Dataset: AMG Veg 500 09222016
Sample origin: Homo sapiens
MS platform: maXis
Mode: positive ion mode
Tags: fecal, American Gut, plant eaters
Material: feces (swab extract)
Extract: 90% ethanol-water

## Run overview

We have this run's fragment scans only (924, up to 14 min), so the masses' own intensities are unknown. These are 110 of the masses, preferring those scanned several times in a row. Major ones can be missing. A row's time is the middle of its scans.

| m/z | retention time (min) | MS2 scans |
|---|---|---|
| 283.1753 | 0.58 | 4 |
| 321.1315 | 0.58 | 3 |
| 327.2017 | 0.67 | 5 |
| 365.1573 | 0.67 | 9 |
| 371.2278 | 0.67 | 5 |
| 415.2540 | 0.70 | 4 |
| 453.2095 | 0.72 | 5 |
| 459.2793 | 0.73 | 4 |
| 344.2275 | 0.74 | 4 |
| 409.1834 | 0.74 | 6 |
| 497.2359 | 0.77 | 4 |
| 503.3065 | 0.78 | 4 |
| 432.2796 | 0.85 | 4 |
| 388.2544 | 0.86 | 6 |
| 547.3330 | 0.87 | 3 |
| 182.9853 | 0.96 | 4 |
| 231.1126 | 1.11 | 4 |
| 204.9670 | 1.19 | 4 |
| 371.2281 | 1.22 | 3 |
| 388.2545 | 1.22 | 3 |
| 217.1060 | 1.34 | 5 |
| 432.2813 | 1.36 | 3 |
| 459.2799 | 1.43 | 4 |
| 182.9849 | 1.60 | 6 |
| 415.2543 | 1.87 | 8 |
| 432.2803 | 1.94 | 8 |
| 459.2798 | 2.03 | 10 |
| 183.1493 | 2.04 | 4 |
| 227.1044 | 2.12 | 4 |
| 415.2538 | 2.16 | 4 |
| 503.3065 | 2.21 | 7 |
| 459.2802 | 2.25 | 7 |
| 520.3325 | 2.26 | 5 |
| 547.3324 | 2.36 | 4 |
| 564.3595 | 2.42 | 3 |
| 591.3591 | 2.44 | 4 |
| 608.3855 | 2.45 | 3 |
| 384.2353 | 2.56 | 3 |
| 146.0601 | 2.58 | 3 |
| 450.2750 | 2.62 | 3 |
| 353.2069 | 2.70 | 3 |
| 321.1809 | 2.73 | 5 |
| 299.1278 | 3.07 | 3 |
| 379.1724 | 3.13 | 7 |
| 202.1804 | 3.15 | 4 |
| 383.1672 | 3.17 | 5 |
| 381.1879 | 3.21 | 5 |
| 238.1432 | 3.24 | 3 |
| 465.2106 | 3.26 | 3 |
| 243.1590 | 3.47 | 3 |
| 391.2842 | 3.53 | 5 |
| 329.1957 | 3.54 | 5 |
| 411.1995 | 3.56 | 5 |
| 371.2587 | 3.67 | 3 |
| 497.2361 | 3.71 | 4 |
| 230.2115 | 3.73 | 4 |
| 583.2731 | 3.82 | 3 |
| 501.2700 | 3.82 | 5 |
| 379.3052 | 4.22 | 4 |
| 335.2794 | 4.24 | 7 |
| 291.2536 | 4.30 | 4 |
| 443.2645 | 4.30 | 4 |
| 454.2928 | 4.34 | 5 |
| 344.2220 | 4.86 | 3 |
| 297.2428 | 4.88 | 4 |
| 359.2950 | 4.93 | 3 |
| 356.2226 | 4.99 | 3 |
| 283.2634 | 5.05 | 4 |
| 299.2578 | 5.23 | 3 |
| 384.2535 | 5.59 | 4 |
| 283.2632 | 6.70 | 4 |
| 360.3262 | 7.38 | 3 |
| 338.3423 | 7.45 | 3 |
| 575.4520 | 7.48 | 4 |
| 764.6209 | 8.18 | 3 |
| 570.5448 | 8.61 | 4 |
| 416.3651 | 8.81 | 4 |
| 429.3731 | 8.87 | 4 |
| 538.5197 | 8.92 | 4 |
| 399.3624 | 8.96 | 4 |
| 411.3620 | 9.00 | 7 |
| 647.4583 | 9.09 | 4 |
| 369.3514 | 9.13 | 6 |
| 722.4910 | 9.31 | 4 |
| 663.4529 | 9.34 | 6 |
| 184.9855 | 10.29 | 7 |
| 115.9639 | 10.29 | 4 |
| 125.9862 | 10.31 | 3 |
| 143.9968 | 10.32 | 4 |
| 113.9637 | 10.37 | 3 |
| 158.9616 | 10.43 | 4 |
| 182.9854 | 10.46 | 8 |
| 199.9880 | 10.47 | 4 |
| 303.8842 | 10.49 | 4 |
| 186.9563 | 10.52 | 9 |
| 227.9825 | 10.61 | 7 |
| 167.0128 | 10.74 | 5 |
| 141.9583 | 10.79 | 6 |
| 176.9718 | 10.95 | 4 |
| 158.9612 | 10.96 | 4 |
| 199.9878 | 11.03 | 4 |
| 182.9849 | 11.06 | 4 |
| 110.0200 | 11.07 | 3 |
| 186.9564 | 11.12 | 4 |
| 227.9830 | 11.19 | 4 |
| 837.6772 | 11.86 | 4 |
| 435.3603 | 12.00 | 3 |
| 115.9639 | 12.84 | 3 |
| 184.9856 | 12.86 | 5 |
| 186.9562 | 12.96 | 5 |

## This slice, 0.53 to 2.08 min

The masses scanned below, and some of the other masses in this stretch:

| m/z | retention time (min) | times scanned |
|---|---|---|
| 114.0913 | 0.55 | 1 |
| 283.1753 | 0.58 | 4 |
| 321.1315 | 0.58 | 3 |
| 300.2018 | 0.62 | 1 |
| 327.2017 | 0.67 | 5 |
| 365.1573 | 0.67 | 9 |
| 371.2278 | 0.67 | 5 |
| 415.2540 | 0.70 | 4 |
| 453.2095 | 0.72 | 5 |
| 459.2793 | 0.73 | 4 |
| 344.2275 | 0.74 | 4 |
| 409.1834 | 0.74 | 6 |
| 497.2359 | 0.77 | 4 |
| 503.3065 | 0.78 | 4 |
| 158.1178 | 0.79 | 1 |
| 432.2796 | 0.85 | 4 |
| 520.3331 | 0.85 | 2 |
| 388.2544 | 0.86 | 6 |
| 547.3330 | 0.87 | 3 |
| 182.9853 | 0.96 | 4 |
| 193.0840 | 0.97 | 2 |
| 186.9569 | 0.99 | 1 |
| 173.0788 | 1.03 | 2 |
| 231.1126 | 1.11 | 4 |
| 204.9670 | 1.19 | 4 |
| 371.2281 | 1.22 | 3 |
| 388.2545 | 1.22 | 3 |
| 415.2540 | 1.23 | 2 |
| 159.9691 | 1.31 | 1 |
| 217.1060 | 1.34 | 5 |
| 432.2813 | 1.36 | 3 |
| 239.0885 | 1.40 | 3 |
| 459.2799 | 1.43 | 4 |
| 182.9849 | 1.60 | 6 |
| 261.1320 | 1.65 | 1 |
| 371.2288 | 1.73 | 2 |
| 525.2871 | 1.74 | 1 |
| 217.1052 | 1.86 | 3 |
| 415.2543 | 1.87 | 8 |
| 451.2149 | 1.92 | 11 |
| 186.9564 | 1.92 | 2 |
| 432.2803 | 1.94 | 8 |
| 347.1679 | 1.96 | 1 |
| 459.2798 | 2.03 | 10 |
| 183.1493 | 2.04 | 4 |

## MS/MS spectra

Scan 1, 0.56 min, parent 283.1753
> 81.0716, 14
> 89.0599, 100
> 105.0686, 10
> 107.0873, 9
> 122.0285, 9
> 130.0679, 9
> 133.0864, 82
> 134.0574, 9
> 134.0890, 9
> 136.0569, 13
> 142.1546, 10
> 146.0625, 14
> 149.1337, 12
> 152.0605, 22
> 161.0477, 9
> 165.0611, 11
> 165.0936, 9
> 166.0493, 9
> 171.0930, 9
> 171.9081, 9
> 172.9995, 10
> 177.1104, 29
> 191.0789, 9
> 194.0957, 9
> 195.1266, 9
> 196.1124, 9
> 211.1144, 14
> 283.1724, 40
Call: Tentatively Hexaethylene glycol, OCCOCCOCCOCCOCCOCCO (C12H26O7, [M+H]+). Confidence 0.56. Class: Organooxygen compounds.
Candidates for C12H26O7 [M+H]+, with the chance of each: Hexaethylene glycol, OCCOCCOCCOCCOCCOCCO, p=0.56; other, p=0.44
Peak assignments: m/z 89.0599 C4H9O2+; m/z 133.0864 C6H13O3+; m/z 283.1724 precursor

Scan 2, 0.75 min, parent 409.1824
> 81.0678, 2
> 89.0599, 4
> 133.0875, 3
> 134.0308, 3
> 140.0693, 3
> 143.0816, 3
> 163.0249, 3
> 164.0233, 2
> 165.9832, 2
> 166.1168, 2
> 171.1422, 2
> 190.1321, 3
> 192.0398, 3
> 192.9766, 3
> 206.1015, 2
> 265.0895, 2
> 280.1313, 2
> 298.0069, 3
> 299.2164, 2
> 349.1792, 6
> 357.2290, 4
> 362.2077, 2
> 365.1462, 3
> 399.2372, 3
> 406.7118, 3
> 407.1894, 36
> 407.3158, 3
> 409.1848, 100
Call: Ion formula probably C16H34KO9+. Another ion of the same compound would help confirm this.

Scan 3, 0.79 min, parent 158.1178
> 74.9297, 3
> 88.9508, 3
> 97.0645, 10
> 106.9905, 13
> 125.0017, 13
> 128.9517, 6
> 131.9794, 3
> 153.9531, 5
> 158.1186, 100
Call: Composition C8H16NO2+; not identified further. A better scan would help confirm this.

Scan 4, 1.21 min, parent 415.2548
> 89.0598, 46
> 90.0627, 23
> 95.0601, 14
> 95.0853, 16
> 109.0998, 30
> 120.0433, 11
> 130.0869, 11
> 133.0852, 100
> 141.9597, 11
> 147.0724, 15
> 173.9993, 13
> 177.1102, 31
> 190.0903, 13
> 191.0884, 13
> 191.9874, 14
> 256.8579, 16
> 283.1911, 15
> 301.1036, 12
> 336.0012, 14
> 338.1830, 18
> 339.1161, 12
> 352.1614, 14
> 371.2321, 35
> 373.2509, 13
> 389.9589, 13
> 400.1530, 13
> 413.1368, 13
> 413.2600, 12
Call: Tentatively Nonaethylene glycol, OCCOCCOCCOCCOCCOCCOCCOCCOCCO (C18H38O10, [M+H]+). Much of the strong signal is not assigned to this ion.

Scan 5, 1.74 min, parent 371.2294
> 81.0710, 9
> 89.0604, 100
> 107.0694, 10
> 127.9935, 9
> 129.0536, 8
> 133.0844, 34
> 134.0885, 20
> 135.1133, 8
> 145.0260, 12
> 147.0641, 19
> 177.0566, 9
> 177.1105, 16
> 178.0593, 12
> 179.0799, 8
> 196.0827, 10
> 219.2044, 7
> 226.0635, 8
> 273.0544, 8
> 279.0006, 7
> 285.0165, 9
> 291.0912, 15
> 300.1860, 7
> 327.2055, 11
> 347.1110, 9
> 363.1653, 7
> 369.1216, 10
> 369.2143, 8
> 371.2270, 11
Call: Ion formula probably C16H35O9+. A better scan would help confirm this.

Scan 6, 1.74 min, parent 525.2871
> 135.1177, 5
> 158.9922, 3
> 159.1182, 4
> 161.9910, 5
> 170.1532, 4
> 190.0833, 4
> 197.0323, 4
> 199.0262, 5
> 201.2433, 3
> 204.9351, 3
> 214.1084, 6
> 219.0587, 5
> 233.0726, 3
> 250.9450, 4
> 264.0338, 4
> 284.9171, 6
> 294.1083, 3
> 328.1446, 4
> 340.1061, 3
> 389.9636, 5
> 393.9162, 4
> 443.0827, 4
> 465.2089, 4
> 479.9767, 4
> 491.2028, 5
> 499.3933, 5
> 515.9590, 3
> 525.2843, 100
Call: Ion formula probably C22H46NaO12+. Another ion of the same compound would help confirm this.

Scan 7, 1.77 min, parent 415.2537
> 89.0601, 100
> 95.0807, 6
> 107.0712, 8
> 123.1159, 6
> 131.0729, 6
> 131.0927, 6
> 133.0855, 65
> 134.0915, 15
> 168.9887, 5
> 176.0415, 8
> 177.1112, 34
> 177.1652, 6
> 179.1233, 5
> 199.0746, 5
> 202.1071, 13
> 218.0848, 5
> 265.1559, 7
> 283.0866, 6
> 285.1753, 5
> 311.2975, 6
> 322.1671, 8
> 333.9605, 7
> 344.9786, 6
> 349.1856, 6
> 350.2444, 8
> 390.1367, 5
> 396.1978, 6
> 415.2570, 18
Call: Likely Nonaethylene glycol, OCCOCCOCCOCCOCCOCCOCCOCCOCCO (C18H38O10, [M+H]+). Confidence 0.82.
Candidates for C18H38O10 [M+H]+, with the chance of each: Nonaethylene glycol, OCCOCCOCCOCCOCCOCCOCCOCCOCCO, p=0.82; OCCOCCOCCOCC(COCCO)COCCOCCOCCO, p=0.04; OCCOCCOCCOCCOCCOCC(O)CCC(CO)(CO)CO, p=0.03; other, p=0.11
Peak assignments: m/z 89.0601 C4H9O2+ (piece *CCOCCO); m/z 123.1159 C9H15+; m/z 133.0855 C6H13O3+ (piece *CCOCCOCCO); m/z 177.1112 C8H17O4+ (piece *CCOCCOCCOCCO); m/z 199.0746 C13H11O2+; m/z 349.1856 C16H29O8+; m/z 415.2570 precursor

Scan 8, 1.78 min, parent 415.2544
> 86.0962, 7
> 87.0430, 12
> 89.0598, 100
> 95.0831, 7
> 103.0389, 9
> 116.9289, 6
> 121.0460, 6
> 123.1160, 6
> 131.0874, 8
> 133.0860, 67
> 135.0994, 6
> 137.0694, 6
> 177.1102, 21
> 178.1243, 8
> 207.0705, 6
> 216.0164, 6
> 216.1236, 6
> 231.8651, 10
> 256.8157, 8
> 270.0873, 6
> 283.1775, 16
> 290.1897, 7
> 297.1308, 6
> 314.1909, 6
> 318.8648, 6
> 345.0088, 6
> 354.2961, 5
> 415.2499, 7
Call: Likely Nonaethylene glycol, OCCOCCOCCOCCOCCOCCOCCOCCOCCO (C18H38O10, [M+H]+). Confidence 0.82.
Candidates for C18H38O10 [M+H]+, with the chance of each: Nonaethylene glycol, OCCOCCOCCOCCOCCOCCOCCOCCOCCO, p=0.82; COCOCOCCCOCOCCCOCOCCCOCCOCCO, p=0.03; OCCOCCOCCOCC(COCCO)COCCOCCOCCO, p=0.03; other, p=0.12
Peak assignments: m/z 87.0430 C4H7O2+; m/z 89.0598 C4H9O2+ (piece *CCOCCO); m/z 103.0389 C4H7O3+; m/z 123.1160 C9H15+; m/z 133.0860 C6H13O3+ (piece *CCOCCOCCO); m/z 415.2499 precursor

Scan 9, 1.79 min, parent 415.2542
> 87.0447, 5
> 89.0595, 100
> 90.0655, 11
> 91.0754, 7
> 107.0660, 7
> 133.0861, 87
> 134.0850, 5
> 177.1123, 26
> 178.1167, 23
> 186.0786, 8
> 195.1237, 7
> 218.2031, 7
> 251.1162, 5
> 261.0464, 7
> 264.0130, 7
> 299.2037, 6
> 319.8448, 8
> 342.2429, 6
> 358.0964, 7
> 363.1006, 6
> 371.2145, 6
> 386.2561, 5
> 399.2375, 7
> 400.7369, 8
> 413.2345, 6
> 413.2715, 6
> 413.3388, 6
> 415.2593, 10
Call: Likely Nonaethylene glycol, OCCOCCOCCOCCOCCOCCOCCOCCOCCO (C18H38O10, [M+H]+). A better scan would help confirm this. Confidence 0.76.
Candidates for C18H38O10 [M+H]+, with the chance of each: Nonaethylene glycol, OCCOCCOCCOCCOCCOCCOCCOCCOCCO, p=0.76; COCOCOCCCOCOCCCOCOCCCOCCOCCO, p=0.03; OCCOCCOCCOCC(COCCO)COCCOCCOCCO, p=0.03; other, p=0.18
Peak assignments: m/z 87.0447 C4H7O2+; m/z 89.0595 C4H9O2+ (piece *CCOCCO); m/z 91.0754 C4H11O2+ (piece *CCOCCO); m/z 133.0861 C6H13O3+ (piece *CCOCCOCCO); m/z 177.1123 C8H17O4+ (piece *CCOCCOCCOCCO)

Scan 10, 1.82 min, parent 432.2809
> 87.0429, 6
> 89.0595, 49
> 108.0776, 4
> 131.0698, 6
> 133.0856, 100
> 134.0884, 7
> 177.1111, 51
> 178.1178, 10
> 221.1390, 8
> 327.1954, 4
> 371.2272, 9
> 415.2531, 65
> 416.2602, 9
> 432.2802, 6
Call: Elutes with scan 7, and together they fit one molecule, C18H38O10, as [M+H]+ there and [M+NH4]+ here. Likely Nonaethylene glycol, OCCOCCOCCOCCOCCOCCOCCOCCOCCO (C18H38O10, [M+NH4]+). Confidence 0.84.
Candidates for C18H38O10 [M+NH4]+, with the chance of each: Nonaethylene glycol, OCCOCCOCCOCCOCCOCCOCCOCCOCCO, p=0.84; other, p=0.16
Peak assignments: m/z 89.0595 C4H9O2+ (piece *CCOCCO); m/z 131.0698 C6H11O3+; m/z 133.0856 C6H13O3+ (piece *CCOCCOCCO); m/z 177.1111 C8H17O4+ (piece *CCOCCOCCOCCO); m/z 221.1390 C10H21O5+ (piece *CCOCCOCCOCCOCCO); m/z 371.2272 C16H35O9+ (piece *OCCOCCOCCOCCOCCOCCOCCOCCO); m/z 415.2531 C18H39O10+; m/z 432.2802 precursor

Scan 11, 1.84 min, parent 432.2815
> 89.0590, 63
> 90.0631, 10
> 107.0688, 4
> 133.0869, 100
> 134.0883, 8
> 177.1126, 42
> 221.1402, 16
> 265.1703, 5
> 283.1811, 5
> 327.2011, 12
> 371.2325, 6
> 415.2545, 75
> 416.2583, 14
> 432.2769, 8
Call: Appears at about the same time as scan 7, and together they fit one molecule, C18H38O10, as [M+H]+ there and [M+NH4]+ here. That would make the ion C18H42NO10+.
Peak assignments: m/z 89.0590 C4H9O2+; m/z 177.1126 C8H17O4+; m/z 221.1402 C13H19NO2+•; m/z 327.2011 C14H31O8+; m/z 415.2545 C18H39O10+; m/z 432.2769 precursor

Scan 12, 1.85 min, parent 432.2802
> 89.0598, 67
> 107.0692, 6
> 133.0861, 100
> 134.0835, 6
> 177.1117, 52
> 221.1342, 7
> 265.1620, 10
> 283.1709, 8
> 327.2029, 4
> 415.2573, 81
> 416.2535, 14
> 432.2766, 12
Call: Elutes with scan 7, and together they fit one molecule, C18H38O10, as [M+H]+ there and [M+NH4]+ here. Likely Nonaethylene glycol, OCCOCCOCCOCCOCCOCCOCCOCCOCCO (C18H38O10, [M+NH4]+). Confidence 0.84. Class: Organooxygen compounds.
Candidates for C18H38O10 [M+NH4]+, with the chance of each: Nonaethylene glycol, OCCOCCOCCOCCOCCOCCOCCOCCOCCO, p=0.84; other, p=0.16
Peak assignments: m/z 89.0598 C4H9O2+ (piece *CCOCCO); m/z 107.0692 C4H11O3+ (piece *OCCOCCO); m/z 133.0861 C6H13O3+ (piece *CCOCCOCCO); m/z 177.1117 C8H17O4+ (piece *CCOCCOCCOCCO); m/z 432.2766 precursor

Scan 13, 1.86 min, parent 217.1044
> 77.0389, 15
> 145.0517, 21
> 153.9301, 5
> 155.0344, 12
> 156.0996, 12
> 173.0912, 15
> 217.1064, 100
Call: Small ions: 173.0912 C7H13N2O3+, 77.0389 C6H5+.

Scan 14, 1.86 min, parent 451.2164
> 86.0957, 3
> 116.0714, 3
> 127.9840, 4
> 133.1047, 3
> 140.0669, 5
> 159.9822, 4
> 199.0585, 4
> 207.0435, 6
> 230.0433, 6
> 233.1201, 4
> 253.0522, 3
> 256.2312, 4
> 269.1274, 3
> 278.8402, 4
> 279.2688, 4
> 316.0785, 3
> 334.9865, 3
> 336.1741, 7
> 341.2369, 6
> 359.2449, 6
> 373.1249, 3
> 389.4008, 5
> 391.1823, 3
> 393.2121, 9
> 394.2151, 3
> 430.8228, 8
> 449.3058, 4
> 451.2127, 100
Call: Small ions: 116.0714 C5H10NO2+, 86.0957 C5H12N+.

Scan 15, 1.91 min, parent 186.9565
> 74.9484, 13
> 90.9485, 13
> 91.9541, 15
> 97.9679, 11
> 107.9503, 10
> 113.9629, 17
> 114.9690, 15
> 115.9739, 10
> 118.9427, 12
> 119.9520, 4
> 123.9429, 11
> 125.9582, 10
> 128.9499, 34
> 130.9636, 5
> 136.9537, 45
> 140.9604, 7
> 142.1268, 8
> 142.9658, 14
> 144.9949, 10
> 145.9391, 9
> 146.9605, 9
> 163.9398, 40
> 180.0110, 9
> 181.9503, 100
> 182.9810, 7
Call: Reads as inorganic or metal-containing ion. Confidence 0.65.

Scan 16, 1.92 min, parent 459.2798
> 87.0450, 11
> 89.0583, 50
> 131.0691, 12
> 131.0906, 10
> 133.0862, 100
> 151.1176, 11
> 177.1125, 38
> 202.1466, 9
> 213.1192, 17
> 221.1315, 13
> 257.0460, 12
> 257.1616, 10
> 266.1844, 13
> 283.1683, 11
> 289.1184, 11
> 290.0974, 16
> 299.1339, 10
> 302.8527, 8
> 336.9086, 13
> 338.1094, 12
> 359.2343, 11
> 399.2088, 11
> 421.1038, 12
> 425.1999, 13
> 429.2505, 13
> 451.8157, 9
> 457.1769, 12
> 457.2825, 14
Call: Likely decaethylene glycol, OCCOCCOCCOCCOCCOCCOCCOCCOCCOCCO (C20H42O11, [M+H]+).

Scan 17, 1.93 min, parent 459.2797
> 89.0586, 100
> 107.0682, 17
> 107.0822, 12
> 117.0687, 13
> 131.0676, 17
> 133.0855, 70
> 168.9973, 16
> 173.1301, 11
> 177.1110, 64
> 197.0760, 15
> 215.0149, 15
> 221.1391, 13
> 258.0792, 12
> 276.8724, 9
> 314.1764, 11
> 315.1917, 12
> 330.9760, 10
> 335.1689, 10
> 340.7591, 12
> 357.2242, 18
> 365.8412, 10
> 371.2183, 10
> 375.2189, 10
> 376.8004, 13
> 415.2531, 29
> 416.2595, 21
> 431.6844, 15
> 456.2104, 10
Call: Likely decaethylene glycol, OCCOCCOCCOCCOCCOCCOCCOCCOCCOCCO (C20H42O11, [M+H]+). Confidence 0.79.
Candidates for C20H42O11 [M+H]+, with the chance of each: decaethylene glycol, OCCOCCOCCOCCOCCOCCOCCOCCOCCOCCO, p=0.79; other, p=0.21
Peak assignments: m/z 89.0586 C4H9O2+ (piece *CCOCCO); m/z 117.0687 C9H9+; m/z 133.0855 C6H13O3+ (piece *CCOCCOCCO); m/z 177.1110 C8H17O4+ (piece *CCOCCOCCOCCO); m/z 221.1391 C10H21O5+ (piece *CCOCCOCCOCCOCCO); m/z 415.2531 C18H39O10+

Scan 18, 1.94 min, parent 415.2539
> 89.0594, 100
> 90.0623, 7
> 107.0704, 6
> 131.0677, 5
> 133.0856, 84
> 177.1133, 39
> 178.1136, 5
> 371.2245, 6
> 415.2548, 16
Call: Likely Nonaethylene glycol, OCCOCCOCCOCCOCCOCCOCCOCCOCCO (C18H38O10, [M+H]+). A better scan would help confirm this. Confidence 0.85.
Candidates for C18H38O10 [M+H]+, with the chance of each: Nonaethylene glycol, OCCOCCOCCOCCOCCOCCOCCOCCOCCO, p=0.85; other, p=0.15
Peak assignments: m/z 89.0594 C4H9O2+ (piece *CCOCCO); m/z 107.0704 C4H11O3+ (piece *OCCOCCO); m/z 133.0856 C6H13O3+ (piece *CCOCCOCCO); m/z 415.2548 precursor

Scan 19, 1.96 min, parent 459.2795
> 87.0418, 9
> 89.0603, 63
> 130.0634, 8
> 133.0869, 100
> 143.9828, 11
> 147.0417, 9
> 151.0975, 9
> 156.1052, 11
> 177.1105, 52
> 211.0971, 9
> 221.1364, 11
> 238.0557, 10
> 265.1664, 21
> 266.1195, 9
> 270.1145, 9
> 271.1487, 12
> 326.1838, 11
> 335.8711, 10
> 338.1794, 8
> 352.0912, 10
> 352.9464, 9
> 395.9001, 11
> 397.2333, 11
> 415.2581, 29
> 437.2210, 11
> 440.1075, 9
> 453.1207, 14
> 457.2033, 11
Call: Composition C20H43O11+; not identified further.

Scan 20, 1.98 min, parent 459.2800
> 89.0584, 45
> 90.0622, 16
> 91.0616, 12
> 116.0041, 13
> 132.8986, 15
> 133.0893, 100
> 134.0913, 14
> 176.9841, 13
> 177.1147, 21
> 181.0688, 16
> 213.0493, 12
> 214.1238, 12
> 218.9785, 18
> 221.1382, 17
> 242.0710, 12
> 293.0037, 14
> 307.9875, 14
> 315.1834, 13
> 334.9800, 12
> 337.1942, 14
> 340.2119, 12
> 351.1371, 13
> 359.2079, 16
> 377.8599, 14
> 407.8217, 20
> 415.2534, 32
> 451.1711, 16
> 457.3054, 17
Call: Composition C20H43O11+; not identified further. Much of the strong signal is not assigned to this ion.

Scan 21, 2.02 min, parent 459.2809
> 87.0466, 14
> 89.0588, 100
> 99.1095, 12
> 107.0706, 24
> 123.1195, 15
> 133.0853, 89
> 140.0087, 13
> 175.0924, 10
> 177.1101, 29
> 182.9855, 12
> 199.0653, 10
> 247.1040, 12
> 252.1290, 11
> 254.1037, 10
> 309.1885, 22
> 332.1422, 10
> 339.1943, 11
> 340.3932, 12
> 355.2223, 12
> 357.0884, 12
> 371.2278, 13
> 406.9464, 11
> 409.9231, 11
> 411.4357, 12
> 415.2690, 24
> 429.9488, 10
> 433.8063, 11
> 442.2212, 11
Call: Tentatively decaethylene glycol, OCCOCCOCCOCCOCCOCCOCCOCCOCCOCCO (C20H42O11, [M+H]+).

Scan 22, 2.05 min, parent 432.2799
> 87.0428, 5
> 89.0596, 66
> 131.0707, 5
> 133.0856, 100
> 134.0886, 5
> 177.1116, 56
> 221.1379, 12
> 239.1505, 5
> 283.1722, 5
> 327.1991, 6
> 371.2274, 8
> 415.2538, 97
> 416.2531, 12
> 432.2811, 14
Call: This mass peaks at the same time as that of scan 7, and together they fit one molecule, C18H38O10, as [M+H]+ there and [M+NH4]+ here. Likely Nonaethylene glycol, OCCOCCOCCOCCOCCOCCOCCOCCOCCO (C18H38O10, [M+NH4]+). Confidence 0.86.
Candidates for C18H38O10 [M+NH4]+, with the chance of each: Nonaethylene glycol, OCCOCCOCCOCCOCCOCCOCCOCCOCCO, p=0.86; other, p=0.14
Peak assignments: m/z 89.0596 C4H9O2+ (piece *CCOCCO); m/z 131.0707 C6H11O3+; m/z 133.0856 C6H13O3+ (piece *CCOCCOCCO); m/z 177.1116 C8H17O4+ (piece *CCOCCOCCOCCO); m/z 221.1379 C10H21O5+ (piece *CCOCCOCCOCCOCCO); m/z 327.1991 C14H31O8+ (piece *OCCOCCOCCOCCOCCOCCOCCO); m/z 371.2274 C16H35O9+ (piece *OCCOCCOCCOCCOCCOCCOCCOCCO); m/z 415.2538 C18H39O10+; m/z 432.2811 precursor

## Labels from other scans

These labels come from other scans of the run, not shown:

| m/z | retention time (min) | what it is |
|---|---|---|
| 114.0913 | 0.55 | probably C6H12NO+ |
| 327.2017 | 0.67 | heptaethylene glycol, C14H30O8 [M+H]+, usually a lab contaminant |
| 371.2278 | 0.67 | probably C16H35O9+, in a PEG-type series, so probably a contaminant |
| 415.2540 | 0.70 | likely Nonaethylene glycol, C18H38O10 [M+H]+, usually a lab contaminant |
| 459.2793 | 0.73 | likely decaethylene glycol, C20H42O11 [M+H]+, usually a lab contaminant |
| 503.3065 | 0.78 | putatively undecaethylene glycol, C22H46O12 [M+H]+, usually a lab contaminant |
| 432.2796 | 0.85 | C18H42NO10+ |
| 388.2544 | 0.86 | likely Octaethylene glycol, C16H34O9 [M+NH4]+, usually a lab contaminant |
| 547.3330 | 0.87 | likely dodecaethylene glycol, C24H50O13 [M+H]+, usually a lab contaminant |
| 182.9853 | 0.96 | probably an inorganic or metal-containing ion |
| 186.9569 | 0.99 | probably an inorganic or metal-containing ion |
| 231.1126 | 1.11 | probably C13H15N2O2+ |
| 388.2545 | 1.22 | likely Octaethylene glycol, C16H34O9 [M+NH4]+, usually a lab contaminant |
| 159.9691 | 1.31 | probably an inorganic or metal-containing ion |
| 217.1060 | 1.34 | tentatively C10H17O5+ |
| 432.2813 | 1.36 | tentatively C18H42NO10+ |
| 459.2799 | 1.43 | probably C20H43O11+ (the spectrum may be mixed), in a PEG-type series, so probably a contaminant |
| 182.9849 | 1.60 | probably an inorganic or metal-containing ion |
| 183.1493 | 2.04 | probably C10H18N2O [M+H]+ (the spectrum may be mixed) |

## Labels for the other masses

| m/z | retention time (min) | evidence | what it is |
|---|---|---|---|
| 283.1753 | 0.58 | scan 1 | tentatively Hexaethylene glycol, C12H26O7 [M+H]+, usually a lab contaminant |
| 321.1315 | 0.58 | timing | probably [M+K]+ of the molecule that gives 283.1753 (tentatively Hexaethylene glycol), usually a lab contaminant |
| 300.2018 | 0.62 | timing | probably [M+NH4]+ of the molecule that gives 283.1753 (tentatively Hexaethylene glycol), usually a lab contaminant |
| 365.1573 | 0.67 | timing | probably [M+K]+ of the molecule that gives 327.2017 (heptaethylene glycol), usually a lab contaminant |
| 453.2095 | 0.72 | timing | probably [M+K]+ of the molecule that gives 415.2540 (likely Nonaethylene glycol), usually a lab contaminant |
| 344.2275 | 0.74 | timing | probably [M+NH4]+ of the molecule that gives 327.2017 (heptaethylene glycol), usually a lab contaminant |
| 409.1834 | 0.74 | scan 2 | tentatively C16H34KO9+, in a PEG-type series, so probably a contaminant |
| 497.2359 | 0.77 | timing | probably [M+K]+ of the molecule that gives 459.2793 (likely decaethylene glycol), usually a lab contaminant |
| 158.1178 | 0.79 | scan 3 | probably C8H16NO2+ |
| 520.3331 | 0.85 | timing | probably [M+NH4]+ of the molecule that gives 503.3065 (putatively undecaethylene glycol), usually a lab contaminant |
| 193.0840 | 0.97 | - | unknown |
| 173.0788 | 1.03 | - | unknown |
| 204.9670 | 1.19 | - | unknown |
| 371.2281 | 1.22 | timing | probably [M+H]+ of the molecule that gives 388.2545 (likely Octaethylene glycol), usually a lab contaminant |
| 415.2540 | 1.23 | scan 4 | tentatively Nonaethylene glycol, C18H38O10 [M+H]+ (the spectrum may be mixed), usually a lab contaminant |
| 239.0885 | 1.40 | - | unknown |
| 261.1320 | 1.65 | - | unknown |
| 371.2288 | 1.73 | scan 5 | tentatively C16H35O9+, in a PEG-type series, so probably a contaminant |
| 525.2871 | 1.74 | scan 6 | tentatively C22H46NaO12+ |
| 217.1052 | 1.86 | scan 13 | unknown |
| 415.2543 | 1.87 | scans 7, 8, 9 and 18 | likely Nonaethylene glycol, C18H38O10 [M+H]+, usually a lab contaminant |
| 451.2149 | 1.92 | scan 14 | unknown |
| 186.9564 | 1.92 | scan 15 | probably an inorganic or metal-containing ion |
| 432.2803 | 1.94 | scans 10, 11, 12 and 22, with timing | probably [M+NH4]+ of the molecule that gives 415.2543 (likely Nonaethylene glycol), usually a lab contaminant |
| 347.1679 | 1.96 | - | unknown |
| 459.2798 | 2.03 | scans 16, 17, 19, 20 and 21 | likely decaethylene glycol, C20H42O11 [M+H]+, usually a lab contaminant |

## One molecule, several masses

- At 0.58 min, 3 masses probably come from one molecule, tentatively Hexaethylene glycol (C12H26O7), usually a lab contaminant: 283.1753 [M+H]+, 300.2018 [M+NH4]+ and 321.1315 [M+K]+.
- At 0.67 min, 3 masses probably come from one molecule, heptaethylene glycol (C14H30O8), usually a lab contaminant: 327.2017 [M+H]+, 344.2275 [M+NH4]+ and 365.1573 [M+K]+.
- At 0.70 min, 2 masses probably come from one molecule, likely Nonaethylene glycol (C18H38O10), usually a lab contaminant: 415.2540 [M+H]+ and 453.2095 [M+K]+.
- At 0.73 min, 2 masses probably come from one molecule, likely decaethylene glycol (C20H42O11), usually a lab contaminant: 459.2793 [M+H]+ and 497.2359 [M+K]+.
- At 0.78 min, 2 masses probably come from one molecule, putatively undecaethylene glycol (C22H46O12), usually a lab contaminant: 503.3065 [M+H]+ and 520.3331 [M+NH4]+.
- At 1.22 min, 2 masses probably come from one molecule, likely Octaethylene glycol (C16H34O9), usually a lab contaminant: 388.2545 [M+NH4]+ and 371.2281 [M+H]+.
- At 1.87 min, 2 masses probably come from one molecule, likely Nonaethylene glycol (C18H38O10), usually a lab contaminant: 415.2543 [M+H]+ and 432.2803 [M+NH4]+.